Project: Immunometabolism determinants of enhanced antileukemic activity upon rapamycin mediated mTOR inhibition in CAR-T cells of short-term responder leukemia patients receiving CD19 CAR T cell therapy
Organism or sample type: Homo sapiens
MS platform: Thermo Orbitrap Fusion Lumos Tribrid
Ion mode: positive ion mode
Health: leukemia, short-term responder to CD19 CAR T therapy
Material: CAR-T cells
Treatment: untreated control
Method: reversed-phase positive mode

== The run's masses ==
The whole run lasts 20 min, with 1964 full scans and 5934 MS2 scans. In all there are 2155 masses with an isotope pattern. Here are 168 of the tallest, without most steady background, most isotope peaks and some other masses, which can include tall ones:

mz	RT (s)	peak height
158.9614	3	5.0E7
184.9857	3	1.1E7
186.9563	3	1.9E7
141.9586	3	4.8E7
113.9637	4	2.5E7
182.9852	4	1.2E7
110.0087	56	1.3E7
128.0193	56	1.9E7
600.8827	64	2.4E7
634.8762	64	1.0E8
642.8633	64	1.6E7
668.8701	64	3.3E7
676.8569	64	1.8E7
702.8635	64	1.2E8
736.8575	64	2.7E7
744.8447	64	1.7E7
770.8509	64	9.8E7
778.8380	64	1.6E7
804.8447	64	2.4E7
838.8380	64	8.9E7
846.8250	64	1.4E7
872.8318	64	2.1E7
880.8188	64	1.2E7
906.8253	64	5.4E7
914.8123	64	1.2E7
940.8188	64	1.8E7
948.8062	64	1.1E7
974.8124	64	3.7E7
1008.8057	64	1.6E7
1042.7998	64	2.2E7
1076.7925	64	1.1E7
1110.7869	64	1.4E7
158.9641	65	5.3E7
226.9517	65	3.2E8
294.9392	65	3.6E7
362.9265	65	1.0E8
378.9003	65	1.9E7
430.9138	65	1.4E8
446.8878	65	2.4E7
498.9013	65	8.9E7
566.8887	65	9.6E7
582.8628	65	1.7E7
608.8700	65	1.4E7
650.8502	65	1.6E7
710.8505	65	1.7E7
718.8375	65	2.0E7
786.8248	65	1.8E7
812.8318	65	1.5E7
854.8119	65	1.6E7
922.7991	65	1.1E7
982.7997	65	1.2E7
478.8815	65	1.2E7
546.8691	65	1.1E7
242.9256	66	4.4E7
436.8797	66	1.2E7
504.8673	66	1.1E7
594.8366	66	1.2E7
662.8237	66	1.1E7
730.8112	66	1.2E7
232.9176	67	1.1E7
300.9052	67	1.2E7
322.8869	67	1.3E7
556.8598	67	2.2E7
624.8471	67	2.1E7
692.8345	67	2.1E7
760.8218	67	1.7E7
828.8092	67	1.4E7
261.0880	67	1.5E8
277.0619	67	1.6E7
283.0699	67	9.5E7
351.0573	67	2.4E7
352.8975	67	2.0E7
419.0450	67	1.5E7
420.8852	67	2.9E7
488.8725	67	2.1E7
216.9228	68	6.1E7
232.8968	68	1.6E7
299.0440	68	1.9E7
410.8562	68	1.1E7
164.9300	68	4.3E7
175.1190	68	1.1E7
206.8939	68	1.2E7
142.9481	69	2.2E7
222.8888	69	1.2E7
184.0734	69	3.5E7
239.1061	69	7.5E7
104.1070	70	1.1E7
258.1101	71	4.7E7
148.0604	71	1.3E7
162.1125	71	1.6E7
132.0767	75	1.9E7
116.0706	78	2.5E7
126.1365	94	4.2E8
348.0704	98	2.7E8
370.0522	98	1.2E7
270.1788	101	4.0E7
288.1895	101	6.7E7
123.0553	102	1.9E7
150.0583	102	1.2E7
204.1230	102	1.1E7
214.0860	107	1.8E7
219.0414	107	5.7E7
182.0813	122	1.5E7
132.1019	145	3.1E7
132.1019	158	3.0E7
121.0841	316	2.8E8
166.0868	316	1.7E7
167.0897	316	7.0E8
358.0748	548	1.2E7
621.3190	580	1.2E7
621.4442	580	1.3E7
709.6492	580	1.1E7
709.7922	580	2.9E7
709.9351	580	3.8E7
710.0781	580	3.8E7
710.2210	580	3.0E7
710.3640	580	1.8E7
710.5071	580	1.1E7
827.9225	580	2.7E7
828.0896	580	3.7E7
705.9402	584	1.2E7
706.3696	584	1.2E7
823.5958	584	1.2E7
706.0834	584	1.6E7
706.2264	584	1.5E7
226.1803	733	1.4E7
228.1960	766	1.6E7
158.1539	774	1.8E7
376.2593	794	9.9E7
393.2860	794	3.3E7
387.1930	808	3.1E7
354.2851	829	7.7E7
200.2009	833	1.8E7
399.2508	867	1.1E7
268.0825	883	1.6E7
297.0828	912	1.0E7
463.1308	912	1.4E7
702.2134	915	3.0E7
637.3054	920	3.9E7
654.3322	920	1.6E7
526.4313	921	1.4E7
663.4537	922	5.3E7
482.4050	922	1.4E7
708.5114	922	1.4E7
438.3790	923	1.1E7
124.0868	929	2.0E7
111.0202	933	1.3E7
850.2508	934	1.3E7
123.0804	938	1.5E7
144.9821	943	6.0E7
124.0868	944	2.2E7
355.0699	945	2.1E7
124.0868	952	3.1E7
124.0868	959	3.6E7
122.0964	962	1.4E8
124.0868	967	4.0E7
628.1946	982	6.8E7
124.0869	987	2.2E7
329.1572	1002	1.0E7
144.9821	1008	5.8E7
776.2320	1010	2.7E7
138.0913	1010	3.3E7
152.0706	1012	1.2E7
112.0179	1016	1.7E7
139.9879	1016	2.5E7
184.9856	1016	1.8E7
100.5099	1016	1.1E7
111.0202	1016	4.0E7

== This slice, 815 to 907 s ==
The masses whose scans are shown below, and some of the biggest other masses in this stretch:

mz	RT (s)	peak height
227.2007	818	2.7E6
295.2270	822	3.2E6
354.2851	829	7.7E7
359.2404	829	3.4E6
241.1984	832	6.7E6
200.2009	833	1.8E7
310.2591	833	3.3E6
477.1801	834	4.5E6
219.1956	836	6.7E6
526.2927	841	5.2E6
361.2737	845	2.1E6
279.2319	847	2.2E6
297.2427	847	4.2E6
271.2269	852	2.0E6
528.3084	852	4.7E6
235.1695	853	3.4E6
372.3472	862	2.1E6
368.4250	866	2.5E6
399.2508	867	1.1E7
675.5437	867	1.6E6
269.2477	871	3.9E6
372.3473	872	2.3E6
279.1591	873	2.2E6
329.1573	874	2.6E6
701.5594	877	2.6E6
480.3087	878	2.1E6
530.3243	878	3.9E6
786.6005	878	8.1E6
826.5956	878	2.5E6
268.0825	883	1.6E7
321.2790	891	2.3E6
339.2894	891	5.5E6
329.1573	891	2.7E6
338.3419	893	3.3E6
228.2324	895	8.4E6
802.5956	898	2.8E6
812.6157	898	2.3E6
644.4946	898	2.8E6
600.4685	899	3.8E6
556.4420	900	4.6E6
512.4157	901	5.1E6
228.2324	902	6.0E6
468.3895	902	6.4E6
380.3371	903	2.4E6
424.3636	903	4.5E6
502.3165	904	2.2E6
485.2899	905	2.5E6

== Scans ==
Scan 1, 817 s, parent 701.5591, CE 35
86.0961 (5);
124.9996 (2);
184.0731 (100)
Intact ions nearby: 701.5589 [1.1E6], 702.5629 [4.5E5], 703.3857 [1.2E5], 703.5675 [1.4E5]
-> Level 3: SM 34:2;O2 | C39H77N2O6P | [M+H]+.
Peaks: 86.0961 = C5H12N+ | 184.0731 = C5H15NO4P+

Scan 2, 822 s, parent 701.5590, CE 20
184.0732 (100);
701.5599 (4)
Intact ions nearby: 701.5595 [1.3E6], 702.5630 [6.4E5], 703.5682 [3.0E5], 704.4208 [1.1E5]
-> C39H78N2O6P+; most likely C39H77N2O6P as [M+H]+. No structure assigned. Confidence 0.86. Likely class: Sphingolipids. This scan alone may not settle the call.
Peaks: 184.0732 = C5H15NO4P+ | 701.5599 = C39H78N2O6P+ (precursor)

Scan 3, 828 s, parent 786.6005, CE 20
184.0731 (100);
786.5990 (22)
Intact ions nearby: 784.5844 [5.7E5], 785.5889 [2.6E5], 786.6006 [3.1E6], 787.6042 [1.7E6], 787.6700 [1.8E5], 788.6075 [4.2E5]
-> Tentative composition C44H85NO8P+. Confidence 0.84. Likely class: Glycerophospholipids.
Peaks: 184.0731 = C5H15NO4P+ | 786.5990 = C44H85NO8P+ (precursor)

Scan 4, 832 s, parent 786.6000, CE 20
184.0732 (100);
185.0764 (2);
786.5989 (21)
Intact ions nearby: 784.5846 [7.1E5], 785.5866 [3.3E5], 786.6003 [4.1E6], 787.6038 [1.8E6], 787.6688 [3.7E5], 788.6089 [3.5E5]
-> Tentative composition C44H85NO8P+. Confidence 0.84. Likely class: Glycerophospholipids.
Peaks: 184.0732 = C5H15NO4P+ | 786.5989 = C44H85NO8P+ (precursor)

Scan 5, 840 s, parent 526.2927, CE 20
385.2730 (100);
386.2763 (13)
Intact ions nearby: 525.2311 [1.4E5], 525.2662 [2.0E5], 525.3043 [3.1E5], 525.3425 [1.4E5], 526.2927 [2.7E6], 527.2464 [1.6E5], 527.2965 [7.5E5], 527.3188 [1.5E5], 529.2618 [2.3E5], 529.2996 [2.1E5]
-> Composition C27H45NO7P+; not identified further. Confidence 0.99. Likely class: Glycerophospholipids.
Peaks: 385.2730 = C25H37O3+ loss of C2H8NO4P

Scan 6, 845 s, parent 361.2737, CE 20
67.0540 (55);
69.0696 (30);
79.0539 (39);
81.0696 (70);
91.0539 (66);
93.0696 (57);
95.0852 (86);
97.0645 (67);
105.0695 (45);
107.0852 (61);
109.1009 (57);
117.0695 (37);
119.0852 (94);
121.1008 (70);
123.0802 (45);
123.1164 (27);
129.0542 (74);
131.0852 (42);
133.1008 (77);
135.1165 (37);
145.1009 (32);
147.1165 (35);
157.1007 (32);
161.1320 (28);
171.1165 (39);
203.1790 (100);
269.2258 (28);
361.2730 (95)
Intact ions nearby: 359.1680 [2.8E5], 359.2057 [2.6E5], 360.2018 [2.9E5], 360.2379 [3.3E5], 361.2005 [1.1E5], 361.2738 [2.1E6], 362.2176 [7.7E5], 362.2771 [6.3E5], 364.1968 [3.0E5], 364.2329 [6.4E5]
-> Composition C23H37O3+; not identified further. Confidence 1.00.
Peaks: 67.0540 = C5H7+ | 69.0696 = C5H9+ | 79.0539 = C6H7+ | 81.0696 = C6H9+ | 91.0539 = C7H7+ | 93.0696 = C7H9+ | 95.0852 = C7H11+ | 97.0645 = C6H9O+ | 105.0695 = C8H9+ | 107.0852 = C8H11+ | 109.1009 = C8H13+ | 117.0695 = C9H9+ | 119.0852 = C9H11+ | 121.1008 = C9H13+ | 123.0802 = C8H11O+ | 123.1164 = C9H15+ | 129.0542 = C6H9O3+ | 131.0852 = C10H11+ | 133.1008 = C10H13+ | 135.1165 = C10H15+ | 145.1009 = C11H13+ | 147.1165 = C11H15+ | 157.1007 = C12H13+ | 161.1320 = C12H17+ | 171.1165 = C13H15+ loss of C10H22O3 | 203.1790 = C15H23+ loss of C8H14O3 | 269.2258 = C20H29+ loss of C3H8O3 | 361.2730 = C23H37O3+ (precursor)

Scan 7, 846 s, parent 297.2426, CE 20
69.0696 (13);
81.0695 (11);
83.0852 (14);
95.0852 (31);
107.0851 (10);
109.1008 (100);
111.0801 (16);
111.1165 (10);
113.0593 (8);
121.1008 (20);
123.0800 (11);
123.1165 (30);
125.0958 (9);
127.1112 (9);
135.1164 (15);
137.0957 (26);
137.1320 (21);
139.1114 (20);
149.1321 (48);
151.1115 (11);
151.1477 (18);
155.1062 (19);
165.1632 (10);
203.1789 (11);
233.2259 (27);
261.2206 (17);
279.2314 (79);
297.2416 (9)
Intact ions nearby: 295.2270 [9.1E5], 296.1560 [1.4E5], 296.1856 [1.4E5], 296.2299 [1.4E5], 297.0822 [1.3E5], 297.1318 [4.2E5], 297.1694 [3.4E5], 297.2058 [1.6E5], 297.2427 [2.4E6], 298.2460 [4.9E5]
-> C18H33O3+; most likely C18H32O3 as [M+H]+. No structure assigned. Confidence 0.76.
Peaks: 69.0696 = C5H9+ | 81.0695 = C6H9+ | 83.0852 = C6H11+ | 95.0852 = C7H11+ | 107.0851 = C8H11+ loss of C10H22O3 | 109.1008 = C8H13+ loss of C10H20O3 | 111.0801 = C7H11O+ loss of C11H22O2 | 111.1165 = C8H15+ loss of C10H18O3 | 113.0593 = C6H9O2+ loss of C12H24O | 121.1008 = C9H13+ loss of C9H20O3 | 123.0800 = C8H11O+ loss of C10H22O2 | 123.1165 = C9H15+ loss of C9H18O3 | 125.0958 = C8H13O+ loss of C10H20O2 | 127.1112 = C8H15O+ loss of C10H18O2 | 135.1164 = C10H15+ loss of C8H18O3 | 137.0957 = C9H13O+ loss of C9H20O2 | 137.1320 = C10H17+ loss of C8H16O3 | 139.1114 = C9H15O+ loss of C9H18O2 | 149.1321 = C11H17+ loss of C7H16O3 | 151.1115 = C10H15O+ loss of C8H18O2 | 151.1477 = C11H19+ loss of C7H14O3 | 155.1062 = C9H15O2+ loss of C9H18O | 165.1632 = C12H21+ loss of C6H12O3 | 203.1789 = C15H23+ | 233.2259 = C17H29+ loss of CH2O2 + H2O | 261.2206 = C18H29O+ loss of 2 H2O | 279.2314 = C18H31O2+ loss of H2O | 297.2416 = C18H33O3+ (precursor)

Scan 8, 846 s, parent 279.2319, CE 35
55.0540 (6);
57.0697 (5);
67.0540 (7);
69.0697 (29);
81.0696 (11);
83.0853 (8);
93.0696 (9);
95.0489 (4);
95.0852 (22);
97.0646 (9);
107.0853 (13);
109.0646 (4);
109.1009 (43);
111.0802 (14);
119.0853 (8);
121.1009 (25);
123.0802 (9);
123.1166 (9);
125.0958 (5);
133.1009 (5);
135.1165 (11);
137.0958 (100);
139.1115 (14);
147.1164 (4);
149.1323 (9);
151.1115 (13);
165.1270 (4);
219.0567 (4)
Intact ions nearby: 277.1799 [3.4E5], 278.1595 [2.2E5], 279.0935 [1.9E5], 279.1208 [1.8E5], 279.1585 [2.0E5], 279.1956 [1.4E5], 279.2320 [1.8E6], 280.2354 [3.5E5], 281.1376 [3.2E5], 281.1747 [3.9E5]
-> Elutes with scan 7, and together they fit one molecule, C18H32O3, as [M+H]+ there and [M+H-H2O]+ here. The ion is then C18H31O2+.
Peaks: 55.0540 = C4H7+ | 57.0697 = C4H9+ | 67.0540 = C5H7+ | 69.0697 = C5H9+ | 81.0696 = C6H9+ loss of C12H22O2 | 83.0853 = C6H11+ loss of C12H20O2 | 93.0696 = C7H9+ loss of C11H22O2 | 95.0489 = C6H7O+ loss of C12H24O | 95.0852 = C7H11+ loss of C11H20O2 | 97.0646 = C6H9O+ loss of C12H22O | 107.0853 = C8H11+ loss of C10H20O2 | 109.0646 = C7H9O+ loss of C11H22O | 109.1009 = C8H13+ loss of C10H18O2 | 111.0802 = C7H11O+ loss of C11H20O | 119.0853 = C9H11+ loss of C9H20O2 | 121.1009 = C9H13+ loss of C9H18O2 | 123.0802 = C8H11O+ loss of C10H20O | 123.1166 = C9H15+ loss of C9H16O2 | 125.0958 = C8H13O+ loss of C10H18O | 133.1009 = C10H13+ loss of C8H18O2 | 135.1165 = C10H15+ loss of C8H16O2 | 137.0958 = C9H13O+ loss of C9H18O | 139.1115 = C9H15O+ loss of C9H16O | 147.1164 = C11H15+ loss of C7H16O2 | 149.1323 = C11H17+ loss of C7H14O2 | 151.1115 = C10H15O+ loss of C8H16O | 165.1270 = C11H17O+ loss of C7H14O

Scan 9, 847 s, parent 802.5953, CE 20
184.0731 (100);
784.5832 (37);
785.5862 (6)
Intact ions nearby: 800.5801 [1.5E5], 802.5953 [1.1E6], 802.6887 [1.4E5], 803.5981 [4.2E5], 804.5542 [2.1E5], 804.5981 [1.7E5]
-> C44H85NO9P+; most likely C44H84NO9P as [M+H]+. No structure assigned. Confidence 0.80. Likely class: Glycerophospholipids.
Peaks: 184.0731 = C5H15NO4P+ | 784.5832 = C44H83NO8P+ loss of H2O

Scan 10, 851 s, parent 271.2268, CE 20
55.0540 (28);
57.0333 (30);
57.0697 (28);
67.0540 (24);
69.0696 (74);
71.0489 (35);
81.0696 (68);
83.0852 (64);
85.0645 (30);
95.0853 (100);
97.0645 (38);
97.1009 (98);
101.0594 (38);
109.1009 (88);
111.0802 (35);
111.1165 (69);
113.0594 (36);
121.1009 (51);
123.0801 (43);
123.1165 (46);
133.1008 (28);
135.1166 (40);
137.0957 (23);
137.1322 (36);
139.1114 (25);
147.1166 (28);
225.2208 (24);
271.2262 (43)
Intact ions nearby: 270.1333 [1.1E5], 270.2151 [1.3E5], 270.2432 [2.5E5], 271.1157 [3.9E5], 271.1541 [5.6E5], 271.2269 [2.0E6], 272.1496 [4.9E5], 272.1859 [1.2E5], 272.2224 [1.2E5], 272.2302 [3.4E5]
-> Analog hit: FA 16:1 | [M+H-H2O]+ | delta +34.0055 | +H2O2. (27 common, 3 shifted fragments) Ion formula C16H31O3+. Reads as two hydroxyls across a double bond. The link is tentative.
Peaks: 55.0540 = C4H7+ | 57.0333 = C3H5O+ | 57.0697 = C4H9+ | 67.0540 = C5H7+ | 69.0696 = C5H9+ | 71.0489 = C4H7O+ | 81.0696 = C6H9+ loss of C10H22O3 | 83.0852 = C6H11+ loss of C10H20O3 | 85.0645 = C5H9O+ loss of C11H22O2 | 95.0853 = C7H11+ loss of C9H20O3 | 97.0645 = C6H9O+ loss of C10H22O2 | 97.1009 = C7H13+ loss of C9H18O3 | 101.0594 = C5H9O2+ loss of C11H22O | 109.1009 = C8H13+ loss of C8H18O3 | 111.0802 = C7H11O+ loss of C9H20O2 | 111.1165 = C8H15+ loss of C8H16O3 | 113.0594 = C6H9O2+ loss of C10H22O | 121.1009 = C9H13+ | 123.1165 = C9H15+ loss of C7H16O3 | 135.1166 = C10H15+ | 137.1322 = C10H17+ loss of C6H14O3 | 139.1114 = C9H15O+ loss of C7H16O2 | 271.2262 = C16H31O3+ (precursor)

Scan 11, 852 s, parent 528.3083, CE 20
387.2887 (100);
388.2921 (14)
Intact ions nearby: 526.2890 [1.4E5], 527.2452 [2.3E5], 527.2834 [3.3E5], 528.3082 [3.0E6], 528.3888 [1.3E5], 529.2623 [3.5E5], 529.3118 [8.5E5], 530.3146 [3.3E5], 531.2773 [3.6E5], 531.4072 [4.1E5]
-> Composition C27H47NO7P+; not identified further. Confidence 0.98. Likely class: Glycerophospholipids.
Peaks: 387.2887 = C25H39O3+ loss of C2H8NO4P

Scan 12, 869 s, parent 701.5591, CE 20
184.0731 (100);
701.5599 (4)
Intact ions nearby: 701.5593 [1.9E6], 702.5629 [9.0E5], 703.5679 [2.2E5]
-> C39H78N2O6P+; most likely C39H77N2O6P as [M+H]+. No structure assigned. Confidence 0.91. Likely class: Sphingolipids.
Peaks: 184.0731 = C5H15NO4P+ | 701.5599 = C39H78N2O6P+ (precursor)

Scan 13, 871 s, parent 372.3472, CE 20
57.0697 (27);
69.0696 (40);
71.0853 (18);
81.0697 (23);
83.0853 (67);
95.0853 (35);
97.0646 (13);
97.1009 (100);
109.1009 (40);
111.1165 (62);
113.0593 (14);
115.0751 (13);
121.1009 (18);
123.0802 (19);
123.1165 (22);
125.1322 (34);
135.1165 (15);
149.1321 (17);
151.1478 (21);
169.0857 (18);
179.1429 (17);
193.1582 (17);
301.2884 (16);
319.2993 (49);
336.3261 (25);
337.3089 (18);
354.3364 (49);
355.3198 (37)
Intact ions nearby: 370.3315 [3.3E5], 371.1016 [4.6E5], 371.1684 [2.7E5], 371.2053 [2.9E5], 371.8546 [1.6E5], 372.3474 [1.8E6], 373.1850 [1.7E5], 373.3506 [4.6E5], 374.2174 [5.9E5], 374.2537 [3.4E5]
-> Composition C22H46NO3+; not identified further. Confidence 1.00.
Peaks: 57.0697 = C4H9+ | 69.0696 = C5H9+ | 71.0853 = C5H11+ | 81.0697 = C6H9+ | 83.0853 = C6H11+ | 95.0853 = C7H11+ | 97.0646 = C6H9O+ | 97.1009 = C7H13+ | 109.1009 = C8H13+ | 111.1165 = C8H15+ | 113.0593 = C6H9O2+ | 115.0751 = C6H11O2+ | 121.1009 = C9H13+ | 123.0802 = C8H11O+ | 123.1165 = C9H15+ | 125.1322 = C9H17+ | 135.1165 = C10H15+ | 149.1321 = C11H17+ | 151.1478 = C11H19+ | 179.1429 = C12H19O+ | 193.1582 = C13H21O+ | 301.2884 = C22H37+ | 319.2993 = C22H39O+ loss of 2 H2O + NH3 | 336.3261 = C22H42NO+ loss of 2 H2O | 337.3089 = C22H41O2+ loss of H2O + NH3 | 354.3364 = C22H44NO2+ loss of H2O | 355.3198 = C22H43O3+ loss of NH3

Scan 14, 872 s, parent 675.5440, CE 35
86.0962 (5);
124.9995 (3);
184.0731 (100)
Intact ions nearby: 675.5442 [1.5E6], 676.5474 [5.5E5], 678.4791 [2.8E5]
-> C37H76N2O6P+; most likely C37H75N2O6P as [M+H]+. No structure assigned. Confidence 0.96.
Peaks: 86.0962 = C5H12N+ | 184.0731 = C5H15NO4P+

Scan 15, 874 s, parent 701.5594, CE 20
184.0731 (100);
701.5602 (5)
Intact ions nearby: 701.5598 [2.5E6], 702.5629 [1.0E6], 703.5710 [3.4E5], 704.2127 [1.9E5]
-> C39H78N2O6P+; most likely C39H77N2O6P as [M+H]+. No structure assigned. Confidence 0.86. Likely class: Sphingolipids. This scan alone may not settle the call.
Peaks: 184.0731 = C5H15NO4P+ | 701.5602 = C39H78N2O6P+ (precursor)

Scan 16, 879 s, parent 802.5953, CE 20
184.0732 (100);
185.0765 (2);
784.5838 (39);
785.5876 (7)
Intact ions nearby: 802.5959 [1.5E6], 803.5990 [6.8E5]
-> C44H85NO9P+; most likely C44H84NO9P as [M+H]+. No structure assigned. Confidence 0.80. Likely class: Glycerophospholipids.
Peaks: 184.0732 = C5H15NO4P+ | 784.5838 = C44H83NO8P+ loss of H2O

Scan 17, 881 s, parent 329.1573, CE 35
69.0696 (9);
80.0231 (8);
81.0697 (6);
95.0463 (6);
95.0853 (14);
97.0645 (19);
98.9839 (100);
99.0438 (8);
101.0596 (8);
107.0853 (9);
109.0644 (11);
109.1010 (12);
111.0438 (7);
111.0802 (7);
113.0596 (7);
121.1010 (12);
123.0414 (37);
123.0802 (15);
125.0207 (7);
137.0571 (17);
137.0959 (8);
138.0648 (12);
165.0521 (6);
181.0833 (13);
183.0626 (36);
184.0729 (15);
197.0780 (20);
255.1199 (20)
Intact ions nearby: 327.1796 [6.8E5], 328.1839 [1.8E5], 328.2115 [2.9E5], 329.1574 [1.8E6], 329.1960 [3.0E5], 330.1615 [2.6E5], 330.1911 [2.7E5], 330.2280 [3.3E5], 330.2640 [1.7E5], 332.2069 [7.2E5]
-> C14H26NaO7+; most likely C14H26O7 as [M+Na]+. No structure assigned. This scan alone may not settle the call. Confidence 0.76.
Peaks: 69.0696 = C5H9+ | 81.0697 = C6H9+ | 95.0463 = C4H8NaO+ | 95.0853 = C7H11+ | 97.0645 = C6H9O+ | 99.0438 = C5H7O2+ | 101.0596 = C5H9O2+ | 107.0853 = C8H11+ | 109.0644 = C7H9O+ | 109.1010 = C8H13+ | 111.0438 = C6H7O2+ | 111.0802 = C7H11O+ | 113.0596 = C6H9O2+ | 121.1010 = C9H13+ | 123.0414 = C5H8NaO2+ | 123.0802 = C8H11O+ | 125.0207 = C4H6NaO3+ | 137.0571 = C6H10NaO2+ loss of C8H16O5 | 137.0959 = C9H13O+ | 165.0521 = C7H10NaO3+ loss of C7H16O4 | 181.0833 = C8H14NaO3+ loss of C6H12O4 | 183.0626 = C7H12NaO4+ loss of C7H14O3 | 197.0780 = C8H14NaO4+ loss of C6H12O3 | 255.1199 = C11H20NaO5+ loss of C3H6O2

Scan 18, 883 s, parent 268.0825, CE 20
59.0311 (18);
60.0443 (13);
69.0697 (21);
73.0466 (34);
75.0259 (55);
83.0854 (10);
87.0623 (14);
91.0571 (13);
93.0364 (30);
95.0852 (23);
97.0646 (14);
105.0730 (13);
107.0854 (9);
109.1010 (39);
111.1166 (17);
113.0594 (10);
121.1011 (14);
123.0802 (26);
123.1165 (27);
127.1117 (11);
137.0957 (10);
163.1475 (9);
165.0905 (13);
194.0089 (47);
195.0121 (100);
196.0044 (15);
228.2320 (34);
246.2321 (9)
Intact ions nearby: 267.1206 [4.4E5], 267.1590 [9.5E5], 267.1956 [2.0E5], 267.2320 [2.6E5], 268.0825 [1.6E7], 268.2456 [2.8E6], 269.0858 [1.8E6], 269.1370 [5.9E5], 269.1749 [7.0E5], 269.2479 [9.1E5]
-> Low-mass fragments fit 137.0957 C9H13O+, 123.1165 C9H15+, 123.0802 C8H11O+, 121.1011 C9H13+, 113.0594 C6H9O2+, 109.1010 C8H13+, 107.0854 C8H11+, 97.0646 C6H9O+, 95.0852 C7H11+, 83.0854 C6H11+, 69.0697 C5H9+, 60.0443 C2H6NO+.

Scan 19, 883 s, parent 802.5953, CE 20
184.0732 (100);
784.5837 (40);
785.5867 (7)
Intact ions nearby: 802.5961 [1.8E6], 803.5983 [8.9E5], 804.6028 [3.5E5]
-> C44H85NO9P+; most likely C44H84NO9P as [M+H]+. No structure assigned. Confidence 0.80. Likely class: Glycerophospholipids.
Peaks: 184.0732 = C5H15NO4P+ | 784.5837 = C44H83NO8P+ loss of H2O

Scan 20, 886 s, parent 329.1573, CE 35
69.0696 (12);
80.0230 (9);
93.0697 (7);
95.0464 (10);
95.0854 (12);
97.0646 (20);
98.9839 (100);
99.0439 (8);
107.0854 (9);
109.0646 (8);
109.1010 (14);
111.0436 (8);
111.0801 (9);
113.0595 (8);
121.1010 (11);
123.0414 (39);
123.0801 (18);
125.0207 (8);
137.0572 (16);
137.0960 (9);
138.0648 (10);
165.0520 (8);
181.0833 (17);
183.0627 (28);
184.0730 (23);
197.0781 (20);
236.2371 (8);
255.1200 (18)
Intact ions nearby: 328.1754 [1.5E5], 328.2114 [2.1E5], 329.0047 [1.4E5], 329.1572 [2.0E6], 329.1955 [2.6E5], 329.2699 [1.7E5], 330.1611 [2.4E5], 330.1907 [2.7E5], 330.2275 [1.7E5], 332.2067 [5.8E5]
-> C14H26NaO7+; most likely C14H26O7 as [M+Na]+. No structure assigned. This scan alone may not settle the call. Confidence 0.76.
Peaks: 69.0696 = C5H9+ | 93.0697 = C7H9+ | 95.0464 = C4H8NaO+ | 95.0854 = C7H11+ | 97.0646 = C6H9O+ | 99.0439 = C5H7O2+ | 107.0854 = C8H11+ | 109.0646 = C7H9O+ | 109.1010 = C8H13+ | 111.0436 = C6H7O2+ | 111.0801 = C7H11O+ | 113.0595 = C6H9O2+ | 121.1010 = C9H13+ | 123.0414 = C5H8NaO2+ | 123.0801 = C8H11O+ | 125.0207 = C4H6NaO3+ | 137.0572 = C6H10NaO2+ loss of C8H16O5 | 137.0960 = C9H13O+ | 165.0520 = C7H10NaO3+ loss of C7H16O4 | 181.0833 = C8H14NaO3+ loss of C6H12O4 | 183.0627 = C7H12NaO4+ loss of C7H14O3 | 197.0781 = C8H14NaO4+ loss of C6H12O3 | 255.1200 = C11H20NaO5+ loss of C3H6O2

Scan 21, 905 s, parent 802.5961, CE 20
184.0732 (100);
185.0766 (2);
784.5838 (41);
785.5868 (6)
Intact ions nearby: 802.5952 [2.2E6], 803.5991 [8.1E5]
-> Probably PC 36:2;O, C44H84NO9P, as [M+H]+. Confidence 0.90.
Peaks: 184.0732 = C5H15NO4P+ | 784.5838 = C44H83NO8P+ loss of H2O

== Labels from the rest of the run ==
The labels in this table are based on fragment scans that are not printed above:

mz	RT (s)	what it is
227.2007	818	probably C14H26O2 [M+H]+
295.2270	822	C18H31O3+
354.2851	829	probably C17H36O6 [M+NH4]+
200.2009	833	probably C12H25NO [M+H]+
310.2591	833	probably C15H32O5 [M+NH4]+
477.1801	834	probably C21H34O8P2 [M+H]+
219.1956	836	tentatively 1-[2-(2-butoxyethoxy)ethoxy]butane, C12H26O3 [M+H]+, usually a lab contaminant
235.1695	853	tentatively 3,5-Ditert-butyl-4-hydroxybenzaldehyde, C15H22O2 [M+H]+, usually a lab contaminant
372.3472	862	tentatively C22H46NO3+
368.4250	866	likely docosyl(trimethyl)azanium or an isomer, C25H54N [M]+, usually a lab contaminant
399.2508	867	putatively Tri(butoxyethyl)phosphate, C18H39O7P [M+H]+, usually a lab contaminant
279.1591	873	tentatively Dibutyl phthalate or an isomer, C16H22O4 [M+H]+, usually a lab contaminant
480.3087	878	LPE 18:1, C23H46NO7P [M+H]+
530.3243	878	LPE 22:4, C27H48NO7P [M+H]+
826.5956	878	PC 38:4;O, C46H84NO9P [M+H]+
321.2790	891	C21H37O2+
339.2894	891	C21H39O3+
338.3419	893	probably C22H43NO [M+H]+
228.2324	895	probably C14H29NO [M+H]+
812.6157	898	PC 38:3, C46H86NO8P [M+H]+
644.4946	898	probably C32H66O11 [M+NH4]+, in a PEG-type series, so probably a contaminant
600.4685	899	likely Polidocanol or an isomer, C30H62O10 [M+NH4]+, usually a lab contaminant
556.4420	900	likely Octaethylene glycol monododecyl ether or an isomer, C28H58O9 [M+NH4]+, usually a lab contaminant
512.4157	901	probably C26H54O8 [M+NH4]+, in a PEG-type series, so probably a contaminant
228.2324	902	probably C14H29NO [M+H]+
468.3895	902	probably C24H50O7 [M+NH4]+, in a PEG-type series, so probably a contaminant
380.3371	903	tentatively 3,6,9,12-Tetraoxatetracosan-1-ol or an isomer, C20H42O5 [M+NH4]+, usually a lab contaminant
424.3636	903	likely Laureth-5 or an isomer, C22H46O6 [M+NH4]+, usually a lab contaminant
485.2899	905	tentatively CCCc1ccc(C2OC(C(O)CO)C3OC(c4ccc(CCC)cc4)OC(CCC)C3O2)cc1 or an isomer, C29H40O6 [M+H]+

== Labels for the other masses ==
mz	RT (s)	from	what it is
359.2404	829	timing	probably [M+Na]+ of the molecule that gives 354.2851 (C17H36O6)
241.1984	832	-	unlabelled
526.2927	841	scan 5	C27H45NO7P+
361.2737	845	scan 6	C23H37O3+
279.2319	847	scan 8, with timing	probably [M+H-H2O]+ of the molecule that gives 297.2427 (C18H32O3)
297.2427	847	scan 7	probably C18H32O3 [M+H]+
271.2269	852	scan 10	C16H31O3+
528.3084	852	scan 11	C27H47NO7P+
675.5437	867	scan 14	probably C37H75N2O6P [M+H]+
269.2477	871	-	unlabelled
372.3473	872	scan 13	C22H46NO3+
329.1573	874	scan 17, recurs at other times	probably C14H26O7 [M+Na]+ (perhaps background, or a peak's tail)
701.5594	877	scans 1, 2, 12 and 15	SM 34:2;O2, C39H77N2O6P [M+H]+
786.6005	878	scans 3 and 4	tentatively C44H85NO8P+
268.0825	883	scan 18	unlabelled
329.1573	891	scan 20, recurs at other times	probably C14H26O7 [M+Na]+ (perhaps background, or a peak's tail)
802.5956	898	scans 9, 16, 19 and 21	likely PC 36:2;O, C44H84NO9P [M+H]+
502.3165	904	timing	probably [M+NH4]+ of the molecule that gives 485.2899 (C29H40O6)

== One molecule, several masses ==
- At 829 s, 2 masses probably come from one molecule, C17H36O6: 354.2851 [M+NH4]+ and 359.2404 [M+Na]+.
- At 847 s, 2 masses probably come from one molecule, C18H32O3: 297.2427 [M+H]+ and 279.2319 [M+H-H2O]+.
- At 905 s, 2 masses probably come from one molecule, tentatively CCCc1ccc(C2OC(C(O)CO)C3OC(c4ccc(CCC)cc4)OC(CCC)C3O2)cc1 or an isomer (C29H40O6): 485.2899 [M+H]+ and 502.3165 [M+NH4]+.